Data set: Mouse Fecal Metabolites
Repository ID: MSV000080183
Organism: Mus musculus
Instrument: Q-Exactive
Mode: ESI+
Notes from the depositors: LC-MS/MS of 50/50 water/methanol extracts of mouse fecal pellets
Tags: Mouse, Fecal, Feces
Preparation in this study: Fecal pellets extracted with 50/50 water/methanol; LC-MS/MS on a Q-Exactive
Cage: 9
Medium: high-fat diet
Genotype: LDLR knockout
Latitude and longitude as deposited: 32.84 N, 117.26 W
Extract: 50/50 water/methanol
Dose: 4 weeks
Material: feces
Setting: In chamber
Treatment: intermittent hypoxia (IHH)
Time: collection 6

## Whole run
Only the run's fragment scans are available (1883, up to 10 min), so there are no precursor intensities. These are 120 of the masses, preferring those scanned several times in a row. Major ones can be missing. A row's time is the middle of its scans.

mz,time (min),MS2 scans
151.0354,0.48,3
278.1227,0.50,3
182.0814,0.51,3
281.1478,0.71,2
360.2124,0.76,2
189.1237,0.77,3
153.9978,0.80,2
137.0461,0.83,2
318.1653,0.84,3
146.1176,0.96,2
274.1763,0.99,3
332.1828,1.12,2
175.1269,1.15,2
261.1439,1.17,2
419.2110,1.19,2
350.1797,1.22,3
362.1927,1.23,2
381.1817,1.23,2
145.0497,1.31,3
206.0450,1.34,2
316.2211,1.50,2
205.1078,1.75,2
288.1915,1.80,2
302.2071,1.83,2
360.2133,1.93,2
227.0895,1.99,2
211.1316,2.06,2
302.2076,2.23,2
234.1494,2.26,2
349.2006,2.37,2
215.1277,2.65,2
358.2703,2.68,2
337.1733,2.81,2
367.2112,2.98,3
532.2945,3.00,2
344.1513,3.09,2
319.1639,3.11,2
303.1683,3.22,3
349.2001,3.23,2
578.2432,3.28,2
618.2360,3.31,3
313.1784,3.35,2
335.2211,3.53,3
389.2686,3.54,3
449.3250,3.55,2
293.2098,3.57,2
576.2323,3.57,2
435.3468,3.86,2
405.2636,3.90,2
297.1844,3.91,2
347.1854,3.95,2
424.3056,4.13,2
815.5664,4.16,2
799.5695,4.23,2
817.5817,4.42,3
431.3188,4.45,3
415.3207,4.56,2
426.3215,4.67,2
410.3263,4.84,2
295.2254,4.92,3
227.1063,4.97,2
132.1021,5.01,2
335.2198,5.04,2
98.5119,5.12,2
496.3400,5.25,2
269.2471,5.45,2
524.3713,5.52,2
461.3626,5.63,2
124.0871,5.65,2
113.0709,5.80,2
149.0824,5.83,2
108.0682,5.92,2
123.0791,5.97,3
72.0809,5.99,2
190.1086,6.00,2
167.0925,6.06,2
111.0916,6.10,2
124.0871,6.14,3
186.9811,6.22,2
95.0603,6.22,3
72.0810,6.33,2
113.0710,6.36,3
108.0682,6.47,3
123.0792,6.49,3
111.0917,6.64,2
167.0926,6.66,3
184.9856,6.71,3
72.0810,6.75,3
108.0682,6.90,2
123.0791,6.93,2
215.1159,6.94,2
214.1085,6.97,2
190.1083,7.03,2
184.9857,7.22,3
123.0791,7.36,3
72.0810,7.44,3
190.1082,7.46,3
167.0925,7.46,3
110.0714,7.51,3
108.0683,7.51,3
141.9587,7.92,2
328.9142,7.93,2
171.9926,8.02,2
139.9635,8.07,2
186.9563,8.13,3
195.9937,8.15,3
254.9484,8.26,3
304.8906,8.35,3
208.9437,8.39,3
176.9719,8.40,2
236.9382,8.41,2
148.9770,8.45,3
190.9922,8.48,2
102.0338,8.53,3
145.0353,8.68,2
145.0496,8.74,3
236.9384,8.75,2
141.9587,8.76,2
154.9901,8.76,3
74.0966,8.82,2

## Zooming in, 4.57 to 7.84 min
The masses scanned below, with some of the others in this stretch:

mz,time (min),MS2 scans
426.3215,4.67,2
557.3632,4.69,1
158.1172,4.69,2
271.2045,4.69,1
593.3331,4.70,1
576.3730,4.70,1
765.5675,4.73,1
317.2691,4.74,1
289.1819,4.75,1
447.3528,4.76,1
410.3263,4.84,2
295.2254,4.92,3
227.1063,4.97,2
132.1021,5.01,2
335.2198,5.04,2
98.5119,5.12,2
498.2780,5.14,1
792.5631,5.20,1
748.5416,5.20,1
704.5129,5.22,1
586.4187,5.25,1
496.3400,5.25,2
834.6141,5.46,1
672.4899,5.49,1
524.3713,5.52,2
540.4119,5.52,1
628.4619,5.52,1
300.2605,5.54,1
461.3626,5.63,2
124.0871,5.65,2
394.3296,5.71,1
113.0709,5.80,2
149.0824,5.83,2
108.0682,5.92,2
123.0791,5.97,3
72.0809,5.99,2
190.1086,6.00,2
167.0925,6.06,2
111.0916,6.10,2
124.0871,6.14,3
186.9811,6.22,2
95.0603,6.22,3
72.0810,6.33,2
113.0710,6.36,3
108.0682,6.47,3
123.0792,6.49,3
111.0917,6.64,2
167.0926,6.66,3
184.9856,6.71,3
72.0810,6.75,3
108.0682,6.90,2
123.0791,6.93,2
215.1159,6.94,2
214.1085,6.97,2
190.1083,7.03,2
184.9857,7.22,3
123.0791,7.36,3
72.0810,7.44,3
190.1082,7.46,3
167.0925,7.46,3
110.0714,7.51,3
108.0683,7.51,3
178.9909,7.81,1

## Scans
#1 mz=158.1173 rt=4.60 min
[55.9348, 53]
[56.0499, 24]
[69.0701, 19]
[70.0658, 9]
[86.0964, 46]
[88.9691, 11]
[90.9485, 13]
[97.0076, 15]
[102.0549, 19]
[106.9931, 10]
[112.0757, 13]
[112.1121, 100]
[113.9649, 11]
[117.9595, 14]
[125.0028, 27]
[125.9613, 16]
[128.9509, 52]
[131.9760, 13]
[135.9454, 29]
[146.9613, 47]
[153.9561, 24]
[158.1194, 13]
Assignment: Likely formula C8H15NO2 ([M+H]+, ion C8H16NO2+). Some main peaks are unassigned, so the spectrum may be mixed.

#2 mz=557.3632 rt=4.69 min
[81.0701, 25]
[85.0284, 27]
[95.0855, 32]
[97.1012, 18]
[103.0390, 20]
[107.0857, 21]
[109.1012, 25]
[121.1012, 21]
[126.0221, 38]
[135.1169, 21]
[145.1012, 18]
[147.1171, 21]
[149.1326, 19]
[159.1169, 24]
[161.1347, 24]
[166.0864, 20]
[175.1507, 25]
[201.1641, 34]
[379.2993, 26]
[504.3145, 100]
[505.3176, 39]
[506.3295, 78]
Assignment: Likely formula C29H49NO6S ([M+NH4]+, ion C29H53N2O6S+). Confidence 0.78. Likely class: Steroids and steroid derivatives.
Peak assignments: 81.0701 C6H9+; 85.0284 C4H5O2+; 95.0855 C7H11+; 97.1012 C7H13+; 103.0390 C4H7O3+; 107.0857 C8H11+; 109.1012 C8H13+; 121.1012 C9H13+; 126.0221 C2H8NO3S+; 135.1169 C10H15+; 145.1012 C11H13+; 147.1171 C11H15+; 149.1326 C11H17+; 159.1169 C12H15+; 161.1347 C9H21S+; 166.0864 C9H12NO2+; 175.1507 C10H23S+; 201.1641 C15H21+; 504.3145 C29H46NO4S+ loss of 2 H2O + NH3

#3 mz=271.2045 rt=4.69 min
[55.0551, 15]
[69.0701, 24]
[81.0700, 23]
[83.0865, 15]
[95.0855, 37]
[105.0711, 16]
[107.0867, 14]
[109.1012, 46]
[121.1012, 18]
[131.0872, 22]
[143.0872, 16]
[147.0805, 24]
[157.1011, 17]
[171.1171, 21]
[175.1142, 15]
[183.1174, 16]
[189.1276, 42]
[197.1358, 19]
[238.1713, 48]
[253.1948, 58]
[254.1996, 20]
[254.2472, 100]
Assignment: Ion formula C19H27O+; adduct and structure open. Confidence 1.00.
Peak assignments: 55.0551 C4H7+; 69.0701 C5H9+; 81.0700 C6H9+ loss of C13H18O; 83.0865 C6H11+ loss of C13H16O; 95.0855 C7H11+ loss of C12H16O; 105.0711 C8H9+ loss of C11H18O; 107.0867 C8H11+ loss of C11H16O; 109.1012 C8H13+ loss of C11H14O; 121.1012 C9H13+ loss of C10H14O; 147.0805 C10H11O+ loss of C9H16; 157.1011 C12H13+ loss of C7H14O; 171.1171 C13H15+ loss of C6H12O; 183.1174 C14H15+ loss of C5H12O; 189.1276 C13H17O+ loss of C6H10; 238.1713 C18H22+•; 253.1948 C19H25+ loss of H2O
Structure candidates, most likely first: C=C1CCCC2(C)c3ccc(C(C)CO)cc3CCC12 as [M+H]+ (in silico), p=0.04; 18-Norabieta-8,11,13-triene-4,15-diol, CC(C)(O)c1ccc2c(c1)CCC1C(C)(O)CCCC21C as [M+H-H2O]+, p=0.03; C=C1CCCC2(C)c3ccc(C(C)(C)O)cc3CCC12 as [M+H]+ (in silico), p=0.03; none of these, p=0.90

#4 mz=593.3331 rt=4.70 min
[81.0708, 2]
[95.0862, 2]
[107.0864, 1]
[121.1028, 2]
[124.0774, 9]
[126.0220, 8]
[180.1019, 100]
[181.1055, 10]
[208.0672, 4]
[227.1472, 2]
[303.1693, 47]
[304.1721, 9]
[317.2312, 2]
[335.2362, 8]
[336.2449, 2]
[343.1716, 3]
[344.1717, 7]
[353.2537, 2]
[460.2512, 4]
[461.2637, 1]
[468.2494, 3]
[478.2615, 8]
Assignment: Tentatively Urobilinogen, CCC1=C(C)C(Cc2[nH]c(Cc3[nH]c(CC4NC(=O)C(C)=C4CC)c(C)c3CCC(=O)O)c(CCC(=O)O)c2C)NC1=O (C33H44N4O6, [M+H]+). Confidence 0.63. Likely class: Tetrapyrroles and derivatives.
Peak assignments: 180.1019 C10H14NO2+; 303.1693 C17H23N2O3+; 335.2362 C24H31O+
Structure candidates for C33H44N4O6 [M+H]+, most likely first: Urobilinogen, CCC1=C(C)C(Cc2[nH]c(Cc3[nH]c(CC4NC(=O)C(C)=C4CC)c(C)c3CCC(=O)O)c(CCC(=O)O)c2C)NC1=O, p=0.63; CCC1=C(C)C(Cc2[nH]c(Cc3[nH]c(CC4NC(=O)C(CC)=C4C)c(C)c3CCC(=O)O)c(CCC(=O)O)c2C)NC1=O, p=0.06; none of these, p=0.31

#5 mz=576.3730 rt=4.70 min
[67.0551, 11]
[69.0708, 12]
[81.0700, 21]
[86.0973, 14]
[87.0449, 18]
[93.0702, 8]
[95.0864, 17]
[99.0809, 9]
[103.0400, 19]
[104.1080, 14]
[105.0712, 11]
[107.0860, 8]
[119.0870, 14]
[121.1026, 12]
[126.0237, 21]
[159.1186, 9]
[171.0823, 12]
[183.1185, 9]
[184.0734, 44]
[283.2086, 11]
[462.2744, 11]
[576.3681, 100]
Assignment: By mass alone: 107.0860 C8H11+, 104.1080 C5H14NO+, 95.0864 C7H11+, 93.0702 C7H9+, 87.0449 C4H7O2+, 86.0973 C5H12N+, 81.0700 C6H9+, 69.0708 C5H9+, 67.0551 C5H7+. Often a marker: 104.1080 (choline); isomers are possible. No formula scored well. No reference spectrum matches.

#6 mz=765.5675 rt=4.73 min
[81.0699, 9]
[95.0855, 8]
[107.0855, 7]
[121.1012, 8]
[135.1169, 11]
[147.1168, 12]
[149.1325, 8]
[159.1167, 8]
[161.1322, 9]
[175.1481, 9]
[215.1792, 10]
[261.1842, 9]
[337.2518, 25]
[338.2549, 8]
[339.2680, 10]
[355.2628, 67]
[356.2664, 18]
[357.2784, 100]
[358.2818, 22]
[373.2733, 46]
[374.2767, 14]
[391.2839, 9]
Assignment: Tentatively CC(CCC(=O)OC1CCC2(C)C(C1)CC(O)C1C2CCC2(C)C(C(C)CCC(=O)O)CCC12)C1CCC2C3C(=O)CC4CC(O)CCC4(C)C3CCC12C or a related isomer (C48H76O7, [M+H]+). Confidence 0.51. Likely class: Steroids and steroid derivatives. A better scan would help confirm this.
Peak assignments: 81.0699 C6H9+; 95.0855 C7H11+; 107.0855 C8H11+; 121.1012 C9H13+; 135.1169 C10H15+; 147.1168 C11H15+; 149.1325 C11H17+; 159.1167 C12H15+; 161.1322 C12H17+; 175.1481 C13H19+; 215.1792 C16H23+; 261.1842 C17H25O2+; 337.2518 C24H33O+; 339.2680 C24H35O+; 355.2628 C24H35O2+; 357.2784 C24H37O2+; 373.2733 C24H37O3+; 391.2839 C24H39O4+
Structure candidates, most likely first: CC(CCC(=O)OC1CCC2(C)C(C1)CC(O)C1C2CCC2(C)C(C(C)CCC(=O)O)CCC12)C1CCC2C3C(=O)CC4CC(O)CCC4(C)C3CCC12C as [M+H]+, p=0.22; CC(CCC(=O)O)C1CCC2C3C(O)CC4CC(OC(=O)CCC(C)C5CCC6C7C(O)CC8CC(O)CCC8(C)C7CC(O)C56C)CCC4(C)C3CCC12C as [M+H-H2O]+, p=0.07; CC(CCC(=O)OC1CCC2(C)C(CCC3C2CC(O)C2(C)C(C(C)CCC(=O)O)CCC32)C1)C1CCC2C3CCC4CC(O)CCC4(C)C3CC(=O)C12C as [M+H]+, p=0.04; none of these, p=0.67

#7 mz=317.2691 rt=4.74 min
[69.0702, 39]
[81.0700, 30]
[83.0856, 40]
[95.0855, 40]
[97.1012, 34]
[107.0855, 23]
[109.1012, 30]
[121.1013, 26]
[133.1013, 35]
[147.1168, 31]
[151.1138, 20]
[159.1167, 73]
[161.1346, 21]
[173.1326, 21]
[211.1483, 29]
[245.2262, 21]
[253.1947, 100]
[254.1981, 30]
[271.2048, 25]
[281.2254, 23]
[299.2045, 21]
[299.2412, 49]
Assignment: Likely formula C18H36O4 ([M+H]+, ion C18H37O4+). Confidence 0.98. Likely class: Fatty Acyls.
Peak assignments: 69.0702 C5H9+; 81.0700 C6H9+; 83.0856 C6H11+; 95.0855 C7H11+; 97.1012 C7H13+; 107.0855 C8H11+; 109.1012 C8H13+; 121.1013 C9H13+; 133.1013 C10H13+; 147.1168 C11H15+; 159.1167 C12H15+; 173.1326 C13H17+; 245.2262 C18H29+

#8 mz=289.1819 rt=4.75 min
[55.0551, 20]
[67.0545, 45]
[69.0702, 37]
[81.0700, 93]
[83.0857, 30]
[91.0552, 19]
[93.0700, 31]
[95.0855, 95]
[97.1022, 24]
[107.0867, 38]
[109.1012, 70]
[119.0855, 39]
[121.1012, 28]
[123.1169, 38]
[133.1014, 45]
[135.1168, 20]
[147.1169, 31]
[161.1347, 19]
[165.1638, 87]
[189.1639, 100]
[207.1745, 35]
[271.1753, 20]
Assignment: Likely formula C18H24O3 ([M+H]+, ion C18H25O3+). A better scan would help confirm this. Confidence 0.72.
Peak assignments: 55.0551 C4H7+; 67.0545 C5H7+; 69.0702 C5H9+; 81.0700 C6H9+; 83.0857 C6H11+; 91.0552 C7H7+ loss of C11H18O3; 93.0700 C7H9+ loss of C11H16O3; 95.0855 C7H11+ loss of C11H14O3; 97.1022 C7H13+ loss of C11H12O3; 107.0867 C8H11+ loss of C10H14O3; 109.1012 C8H13+ loss of C10H12O3; 119.0855 C9H11+ loss of C9H14O3; 121.1012 C9H13+ loss of C9H12O3; 123.1169 C9H15+ loss of C9H10O3; 133.1014 C10H13+ loss of C8H12O3; 135.1168 C10H15+ loss of C8H10O3; 147.1169 C11H15+ loss of C7H10O3; 165.1638 C12H21+ loss of C6H4O3; 189.1639 C14H21+ loss of C4H4O3; 207.1745 C14H23O+ loss of C4H2O2

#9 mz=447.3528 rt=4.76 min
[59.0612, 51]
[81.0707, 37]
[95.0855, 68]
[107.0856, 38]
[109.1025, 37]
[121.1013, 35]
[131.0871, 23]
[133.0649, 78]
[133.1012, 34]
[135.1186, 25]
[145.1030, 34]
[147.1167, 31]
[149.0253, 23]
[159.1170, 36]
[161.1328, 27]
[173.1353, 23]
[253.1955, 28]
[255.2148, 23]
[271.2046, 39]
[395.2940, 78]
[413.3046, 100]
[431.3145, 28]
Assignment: By mass alone: 161.1328 C12H17+, 159.1170 C12H15+, 147.1167 C11H15+, 133.1012 C10H13+, 121.1013 C9H13+, 109.1025 C8H13+, 107.0856 C8H11+, 95.0855 C7H11+, 81.0707 C6H9+, 59.0612 C2H7N2+. No formula scored well. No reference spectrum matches.

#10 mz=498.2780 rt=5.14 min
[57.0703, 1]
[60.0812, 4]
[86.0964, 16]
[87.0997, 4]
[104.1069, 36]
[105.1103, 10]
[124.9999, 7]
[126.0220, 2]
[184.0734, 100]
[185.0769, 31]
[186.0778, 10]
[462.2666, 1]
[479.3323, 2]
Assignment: Tentatively the lipid LPS 16:0 (C22H44NO9P, [M+H]+). Confidence 0.63.
Peak assignments: 60.0812 C3H10N+; 86.0964 C5H12N+; 104.1069 C5H14NO+; 124.9999 C2H6O4P+; 184.0734 C5H15NO4P+

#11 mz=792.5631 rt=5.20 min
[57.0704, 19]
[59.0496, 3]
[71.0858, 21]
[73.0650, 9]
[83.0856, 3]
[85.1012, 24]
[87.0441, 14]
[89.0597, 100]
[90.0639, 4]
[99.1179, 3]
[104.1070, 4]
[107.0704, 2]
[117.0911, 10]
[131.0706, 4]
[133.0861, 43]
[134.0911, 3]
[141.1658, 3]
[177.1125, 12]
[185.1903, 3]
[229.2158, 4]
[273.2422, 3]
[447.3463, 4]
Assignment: Likely CCCCCCCCCCOCCOCCOCCOCCOCCOCCOCCOCCOCCOCCOCCOCCOCCOCCO or a close isomer (C38H78O15, [M+NH4]+). Confidence 0.71. Likely class: Organooxygen compounds.
Peak assignments: 57.0704 C4H9+; 71.0858 C5H11+; 73.0650 C4H9O+; 85.1012 C6H13+; 87.0441 C4H7O2+; 89.0597 C4H9O2+; 117.0911 C6H13O2+; 133.0861 C6H13O3+; 177.1125 C8H17O4+; 229.2158 C14H29O2+

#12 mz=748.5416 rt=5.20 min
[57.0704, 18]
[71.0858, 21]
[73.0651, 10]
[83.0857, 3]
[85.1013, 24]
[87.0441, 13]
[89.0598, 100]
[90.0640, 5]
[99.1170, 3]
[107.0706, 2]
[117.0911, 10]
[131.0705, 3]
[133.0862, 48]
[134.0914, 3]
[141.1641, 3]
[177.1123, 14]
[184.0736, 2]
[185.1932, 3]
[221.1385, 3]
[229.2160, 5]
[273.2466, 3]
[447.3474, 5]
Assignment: Tentatively CCCCCCCCCCOCCOCCOCCOCCOCCOCCOCCOCCOCCOCCOCCOCCOCCO or a related isomer (C36H74O14, [M+NH4]+). Confidence 0.60. Likely class: Organooxygen compounds.
Peak assignments: 57.0704 C4H9+; 71.0858 C5H11+; 73.0651 C4H9O+; 85.1013 C6H13+; 87.0441 C4H7O2+; 89.0598 C4H9O2+; 117.0911 C6H13O2+; 133.0862 C6H13O3+; 177.1123 C8H17O4+; 229.2160 C14H29O2+

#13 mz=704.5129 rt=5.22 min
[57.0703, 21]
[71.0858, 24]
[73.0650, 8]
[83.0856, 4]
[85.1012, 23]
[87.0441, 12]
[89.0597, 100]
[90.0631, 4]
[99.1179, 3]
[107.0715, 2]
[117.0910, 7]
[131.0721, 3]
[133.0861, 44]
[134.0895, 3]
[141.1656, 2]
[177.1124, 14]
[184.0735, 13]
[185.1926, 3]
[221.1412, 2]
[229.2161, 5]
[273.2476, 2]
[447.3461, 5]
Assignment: Tentatively CCCCCCCCCCOCCOCCOCCOCCOCCOCCOCCOCCOCCOCCOCCOCCO or a related isomer (C34H70O13, [M+NH4]+). Confidence 0.57. Likely class: Organooxygen compounds.
Peak assignments: 57.0703 C4H9+; 71.0858 C5H11+; 73.0650 C4H9O+; 85.1012 C6H13+; 87.0441 C4H7O2+; 89.0597 C4H9O2+; 117.0910 C6H13O2+; 133.0861 C6H13O3+; 177.1124 C8H17O4+; 229.2161 C14H29O2+

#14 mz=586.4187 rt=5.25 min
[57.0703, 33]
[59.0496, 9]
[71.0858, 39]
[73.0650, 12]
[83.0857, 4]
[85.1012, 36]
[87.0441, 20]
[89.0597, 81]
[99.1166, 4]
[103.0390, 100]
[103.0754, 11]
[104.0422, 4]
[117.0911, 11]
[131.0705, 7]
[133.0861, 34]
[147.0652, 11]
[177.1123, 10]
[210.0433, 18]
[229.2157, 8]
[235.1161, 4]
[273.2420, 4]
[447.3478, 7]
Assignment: Tentatively CCCCCCCCCCOCCOCCOCCOCCOCCOCCOCCOCCOCC(=O)O or a related isomer (C28H56O11, [M+NH4]+). Confidence 0.69. Likely class: Carboxylic acids and derivatives.
Peak assignments: 57.0703 C4H9+; 59.0496 C3H7O+; 71.0858 C5H11+; 73.0650 C4H9O+; 83.0857 C6H11+; 85.1012 C6H13+; 87.0441 C4H7O2+; 89.0597 C4H9O2+; 99.1166 C7H15+; 103.0390 C4H7O3+; 103.0754 C5H11O2+; 117.0911 C6H13O2+; 131.0705 C6H11O3+; 133.0861 C6H13O3+; 147.0652 C6H11O4+; 177.1123 C8H17O4+; 229.2157 C14H29O2+; 235.1161 C10H19O6+; 273.2420 C16H33O3+

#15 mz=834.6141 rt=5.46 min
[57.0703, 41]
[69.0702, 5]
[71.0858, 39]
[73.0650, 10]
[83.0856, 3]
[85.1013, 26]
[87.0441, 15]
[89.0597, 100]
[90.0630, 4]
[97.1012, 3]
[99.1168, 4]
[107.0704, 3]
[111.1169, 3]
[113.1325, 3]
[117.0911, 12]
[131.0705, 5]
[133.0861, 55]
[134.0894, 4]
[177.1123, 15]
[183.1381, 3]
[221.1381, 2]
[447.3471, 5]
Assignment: Likely formula C41H84O15 ([M+NH4]+, ion C41H88NO15+). Confidence 0.83.
Peak assignments: 57.0703 C4H9+; 69.0702 C5H9+; 71.0858 C5H11+; 73.0650 C4H9O+; 85.1013 C6H13+; 87.0441 C4H7O2+; 89.0597 C4H9O2+; 99.1168 C7H15+; 117.0911 C6H13O2+; 131.0705 C6H11O3+; 133.0861 C6H13O3+; 177.1123 C8H17O4+; 447.3471 C28H47O4+
Structure candidates for C41H84O15 [M+NH4]+, most likely first: CCCCCCCCCCCCCOCCOCCOCCOCCOCCOCCOCCOCCOCCOCCOCCOCCOCCOCCO, p=0.28; CC(C)CCCCCCCCCCOCCOCCOCCOCCOCCOCCOCCOCCOCCOCCOCCOCCOCCOCCO, p=0.06; none of these, p=0.66

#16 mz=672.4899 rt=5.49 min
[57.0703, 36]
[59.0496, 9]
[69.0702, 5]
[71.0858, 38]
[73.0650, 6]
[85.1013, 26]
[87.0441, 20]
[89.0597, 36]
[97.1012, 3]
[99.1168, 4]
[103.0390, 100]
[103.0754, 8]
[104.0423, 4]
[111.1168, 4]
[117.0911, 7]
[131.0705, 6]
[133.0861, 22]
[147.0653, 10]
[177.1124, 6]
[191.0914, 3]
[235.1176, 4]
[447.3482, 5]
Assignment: Tentatively CCCCCCCCCCCCCOCCOCCOCCOCCOCCOCCOCCOCCOCCOCC(=O)O or a related isomer (C33H66O12, [M+NH4]+). Confidence 0.53. Likely class: Carboxylic acids and derivatives.
Peak assignments: 57.0703 C4H9+; 59.0496 C3H7O+; 69.0702 C5H9+; 71.0858 C5H11+; 73.0650 C4H9O+; 85.1013 C6H13+; 87.0441 C4H7O2+; 89.0597 C4H9O2+; 103.0390 C4H7O3+; 103.0754 C5H11O2+; 117.0911 C6H13O2+; 131.0705 C6H11O3+; 133.0861 C6H13O3+; 147.0653 C6H11O4+; 177.1124 C8H17O4+

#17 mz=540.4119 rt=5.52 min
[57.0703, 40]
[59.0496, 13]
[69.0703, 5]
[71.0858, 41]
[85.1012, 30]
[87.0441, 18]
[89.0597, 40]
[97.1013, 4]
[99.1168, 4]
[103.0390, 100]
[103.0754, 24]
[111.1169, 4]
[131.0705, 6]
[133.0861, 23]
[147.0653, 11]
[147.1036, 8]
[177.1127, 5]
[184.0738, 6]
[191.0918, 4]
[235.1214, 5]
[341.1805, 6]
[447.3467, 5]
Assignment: Tentatively CCCCCCCCCCCCCOCCOCCOCCOCCOCCOCCOCC(=O)O or a related isomer (C27H54O9, [M+NH4]+). Confidence 0.68. Likely class: Carboxylic acids and derivatives.
Peak assignments: 57.0703 C4H9+; 59.0496 C3H7O+; 69.0703 C5H9+; 71.0858 C5H11+; 85.1012 C6H13+; 87.0441 C4H7O2+; 89.0597 C4H9O2+; 97.1013 C7H13+; 99.1168 C7H15+; 103.0390 C4H7O3+; 103.0754 C5H11O2+; 111.1169 C8H15+; 131.0705 C6H11O3+; 133.0861 C6H13O3+; 147.0653 C6H11O4+; 177.1127 C8H17O4+; 191.0918 C8H15O5+; 341.1805 C14H29O9+ loss of C13H29N

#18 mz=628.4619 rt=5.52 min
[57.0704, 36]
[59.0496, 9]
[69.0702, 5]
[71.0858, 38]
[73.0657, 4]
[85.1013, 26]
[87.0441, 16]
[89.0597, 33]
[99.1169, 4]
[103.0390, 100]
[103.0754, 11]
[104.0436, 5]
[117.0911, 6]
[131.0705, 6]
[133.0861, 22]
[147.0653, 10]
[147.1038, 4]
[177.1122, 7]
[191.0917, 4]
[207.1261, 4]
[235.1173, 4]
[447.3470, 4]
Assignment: Tentatively CCCCCCCCCCCCCOCCOCCOCCOCCOCCOCCOCCOCCOCC(=O)O or a related isomer (C31H62O11, [M+NH4]+). Confidence 0.57. Likely class: Carboxylic acids and derivatives.
Peak assignments: 57.0704 C4H9+; 59.0496 C3H7O+; 69.0702 C5H9+; 71.0858 C5H11+; 73.0657 C4H9O+; 85.1013 C6H13+; 87.0441 C4H7O2+; 89.0597 C4H9O2+; 99.1169 C7H15+; 103.0390 C4H7O3+; 103.0754 C5H11O2+; 117.0911 C6H13O2+; 131.0705 C6H11O3+; 133.0861 C6H13O3+; 147.0653 C6H11O4+; 177.1122 C8H17O4+; 191.0917 C8H15O5+; 235.1173 C10H19O6+

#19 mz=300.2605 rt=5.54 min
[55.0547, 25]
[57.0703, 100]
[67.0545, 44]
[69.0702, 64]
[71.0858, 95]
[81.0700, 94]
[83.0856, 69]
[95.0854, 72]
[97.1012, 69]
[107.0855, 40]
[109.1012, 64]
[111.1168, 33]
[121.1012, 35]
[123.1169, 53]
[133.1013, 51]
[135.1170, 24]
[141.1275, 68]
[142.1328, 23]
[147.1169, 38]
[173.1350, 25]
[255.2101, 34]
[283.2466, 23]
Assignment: Likely formula C18H34O3 ([M+H]+, ion C18H35O3+). Confidence 0.75. Likely class: Fatty Acyls. The selected precursor is its M+1 isotope peak.

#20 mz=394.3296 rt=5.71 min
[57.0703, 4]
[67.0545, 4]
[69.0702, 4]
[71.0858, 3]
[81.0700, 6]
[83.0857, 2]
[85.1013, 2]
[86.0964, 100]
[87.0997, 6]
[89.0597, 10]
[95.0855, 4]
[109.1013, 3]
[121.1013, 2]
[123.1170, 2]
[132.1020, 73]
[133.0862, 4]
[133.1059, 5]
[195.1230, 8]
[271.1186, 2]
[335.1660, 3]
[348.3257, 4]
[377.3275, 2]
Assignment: [M+H]+ of FA 18:2 amide of leucine, C24H43NO3; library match, given at the level the spectrum supports. Double-bond position and branching are not determined. Compound class: N-acyl amide.
Peak assignments: 57.0703 C4H9+; 67.0545 C5H7+; 69.0702 C5H9+; 71.0858 C5H11+; 81.0700 C6H9+; 83.0857 C6H11+; 86.0964 C5H12N+; 95.0855 C7H11+; 109.1013 C8H13+; 121.1013 C9H13+; 123.1170 C9H15+; 132.1020 C6H14NO2+; 348.3257 C23H42NO+ loss of CH2O2

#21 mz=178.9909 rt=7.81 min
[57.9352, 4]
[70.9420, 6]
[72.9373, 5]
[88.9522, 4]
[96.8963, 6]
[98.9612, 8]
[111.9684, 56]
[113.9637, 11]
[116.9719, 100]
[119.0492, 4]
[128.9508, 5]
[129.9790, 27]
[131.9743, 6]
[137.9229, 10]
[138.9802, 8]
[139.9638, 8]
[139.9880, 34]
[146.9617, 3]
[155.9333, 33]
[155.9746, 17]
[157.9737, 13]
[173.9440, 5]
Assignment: Likely inorganic or metal-containing ion. Confidence 0.80.

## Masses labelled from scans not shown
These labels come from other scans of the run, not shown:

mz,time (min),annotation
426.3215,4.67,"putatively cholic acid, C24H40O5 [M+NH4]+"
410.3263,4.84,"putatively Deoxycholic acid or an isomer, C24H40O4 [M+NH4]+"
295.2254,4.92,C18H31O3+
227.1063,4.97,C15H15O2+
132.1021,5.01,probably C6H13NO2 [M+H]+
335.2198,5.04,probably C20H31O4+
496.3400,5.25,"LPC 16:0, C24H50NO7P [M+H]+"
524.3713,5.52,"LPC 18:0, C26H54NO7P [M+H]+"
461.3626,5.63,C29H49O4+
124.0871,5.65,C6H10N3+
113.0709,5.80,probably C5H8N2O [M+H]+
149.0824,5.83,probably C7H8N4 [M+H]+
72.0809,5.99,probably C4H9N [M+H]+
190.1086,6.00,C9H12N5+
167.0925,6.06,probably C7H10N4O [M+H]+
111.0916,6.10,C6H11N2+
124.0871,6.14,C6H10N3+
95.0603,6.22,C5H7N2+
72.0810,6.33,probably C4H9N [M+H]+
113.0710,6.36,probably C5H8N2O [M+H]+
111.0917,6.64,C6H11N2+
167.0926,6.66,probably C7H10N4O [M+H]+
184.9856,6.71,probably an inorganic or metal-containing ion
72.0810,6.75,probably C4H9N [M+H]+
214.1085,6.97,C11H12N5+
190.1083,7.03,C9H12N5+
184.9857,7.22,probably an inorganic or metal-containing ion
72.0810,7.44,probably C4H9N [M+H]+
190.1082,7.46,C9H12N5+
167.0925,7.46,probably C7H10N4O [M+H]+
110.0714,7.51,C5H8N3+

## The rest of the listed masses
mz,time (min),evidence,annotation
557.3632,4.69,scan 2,probably C29H49NO6S [M+NH4]+
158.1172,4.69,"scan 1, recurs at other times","probably C8H15NO2 [M+H]+ (the spectrum may be mixed) (perhaps background, or a peak's tail)"
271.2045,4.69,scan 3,C19H27O+
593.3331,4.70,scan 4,"tentatively Urobilinogen, C33H44N4O6 [M+H]+"
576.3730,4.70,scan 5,unlabelled
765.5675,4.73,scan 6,"tentatively CC(CCC(=O)OC1CCC2(C)C(C1)CC(O)C1C2CCC2(C)C(C(C)CCC(=O)O)CCC12)C1CCC2C3C(=O)CC4CC(O)CCC4(C)C3CCC12C or an isomer, C48H76O7 [M+H]+"
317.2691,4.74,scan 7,probably C18H36O4 [M+H]+
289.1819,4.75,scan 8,probably C18H24O3 [M+H]+
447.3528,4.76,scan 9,unlabelled
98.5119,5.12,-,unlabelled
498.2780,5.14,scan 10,"tentatively LPS 16:0, C22H44NO9P [M+H]+"
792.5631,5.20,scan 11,"likely CCCCCCCCCCOCCOCCOCCOCCOCCOCCOCCOCCOCCOCCOCCOCCOCCOCCO or an isomer, C38H78O15 [M+NH4]+, usually a lab contaminant"
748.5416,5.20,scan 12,"tentatively CCCCCCCCCCOCCOCCOCCOCCOCCOCCOCCOCCOCCOCCOCCOCCOCCO or an isomer, C36H74O14 [M+NH4]+, usually a lab contaminant"
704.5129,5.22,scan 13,"tentatively CCCCCCCCCCOCCOCCOCCOCCOCCOCCOCCOCCOCCOCCOCCOCCO or an isomer, C34H70O13 [M+NH4]+, usually a lab contaminant"
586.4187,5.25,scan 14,"tentatively CCCCCCCCCCOCCOCCOCCOCCOCCOCCOCCOCCOCC(=O)O or an isomer, C28H56O11 [M+NH4]+, usually a lab contaminant"
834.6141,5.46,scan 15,probably C41H84O15 [M+NH4]+
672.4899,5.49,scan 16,"tentatively CCCCCCCCCCCCCOCCOCCOCCOCCOCCOCCOCCOCCOCCOCC(=O)O or an isomer, C33H66O12 [M+NH4]+, usually a lab contaminant"
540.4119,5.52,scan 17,"tentatively CCCCCCCCCCCCCOCCOCCOCCOCCOCCOCCOCC(=O)O or an isomer, C27H54O9 [M+NH4]+, usually a lab contaminant"
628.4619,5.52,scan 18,"tentatively CCCCCCCCCCCCCOCCOCCOCCOCCOCCOCCOCCOCCOCC(=O)O or an isomer, C31H62O11 [M+NH4]+, usually a lab contaminant"
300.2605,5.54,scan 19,perhaps an isotope peak of C18H35O3+
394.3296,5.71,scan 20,"putatively FA 18:2 amide of leucine, C24H43NO3 [M+H]+"
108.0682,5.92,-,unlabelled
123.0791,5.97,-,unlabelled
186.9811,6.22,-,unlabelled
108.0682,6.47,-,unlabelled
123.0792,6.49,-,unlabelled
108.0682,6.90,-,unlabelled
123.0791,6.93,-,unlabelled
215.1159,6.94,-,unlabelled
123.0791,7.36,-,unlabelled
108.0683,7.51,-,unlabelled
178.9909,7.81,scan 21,probably an inorganic or metal-containing ion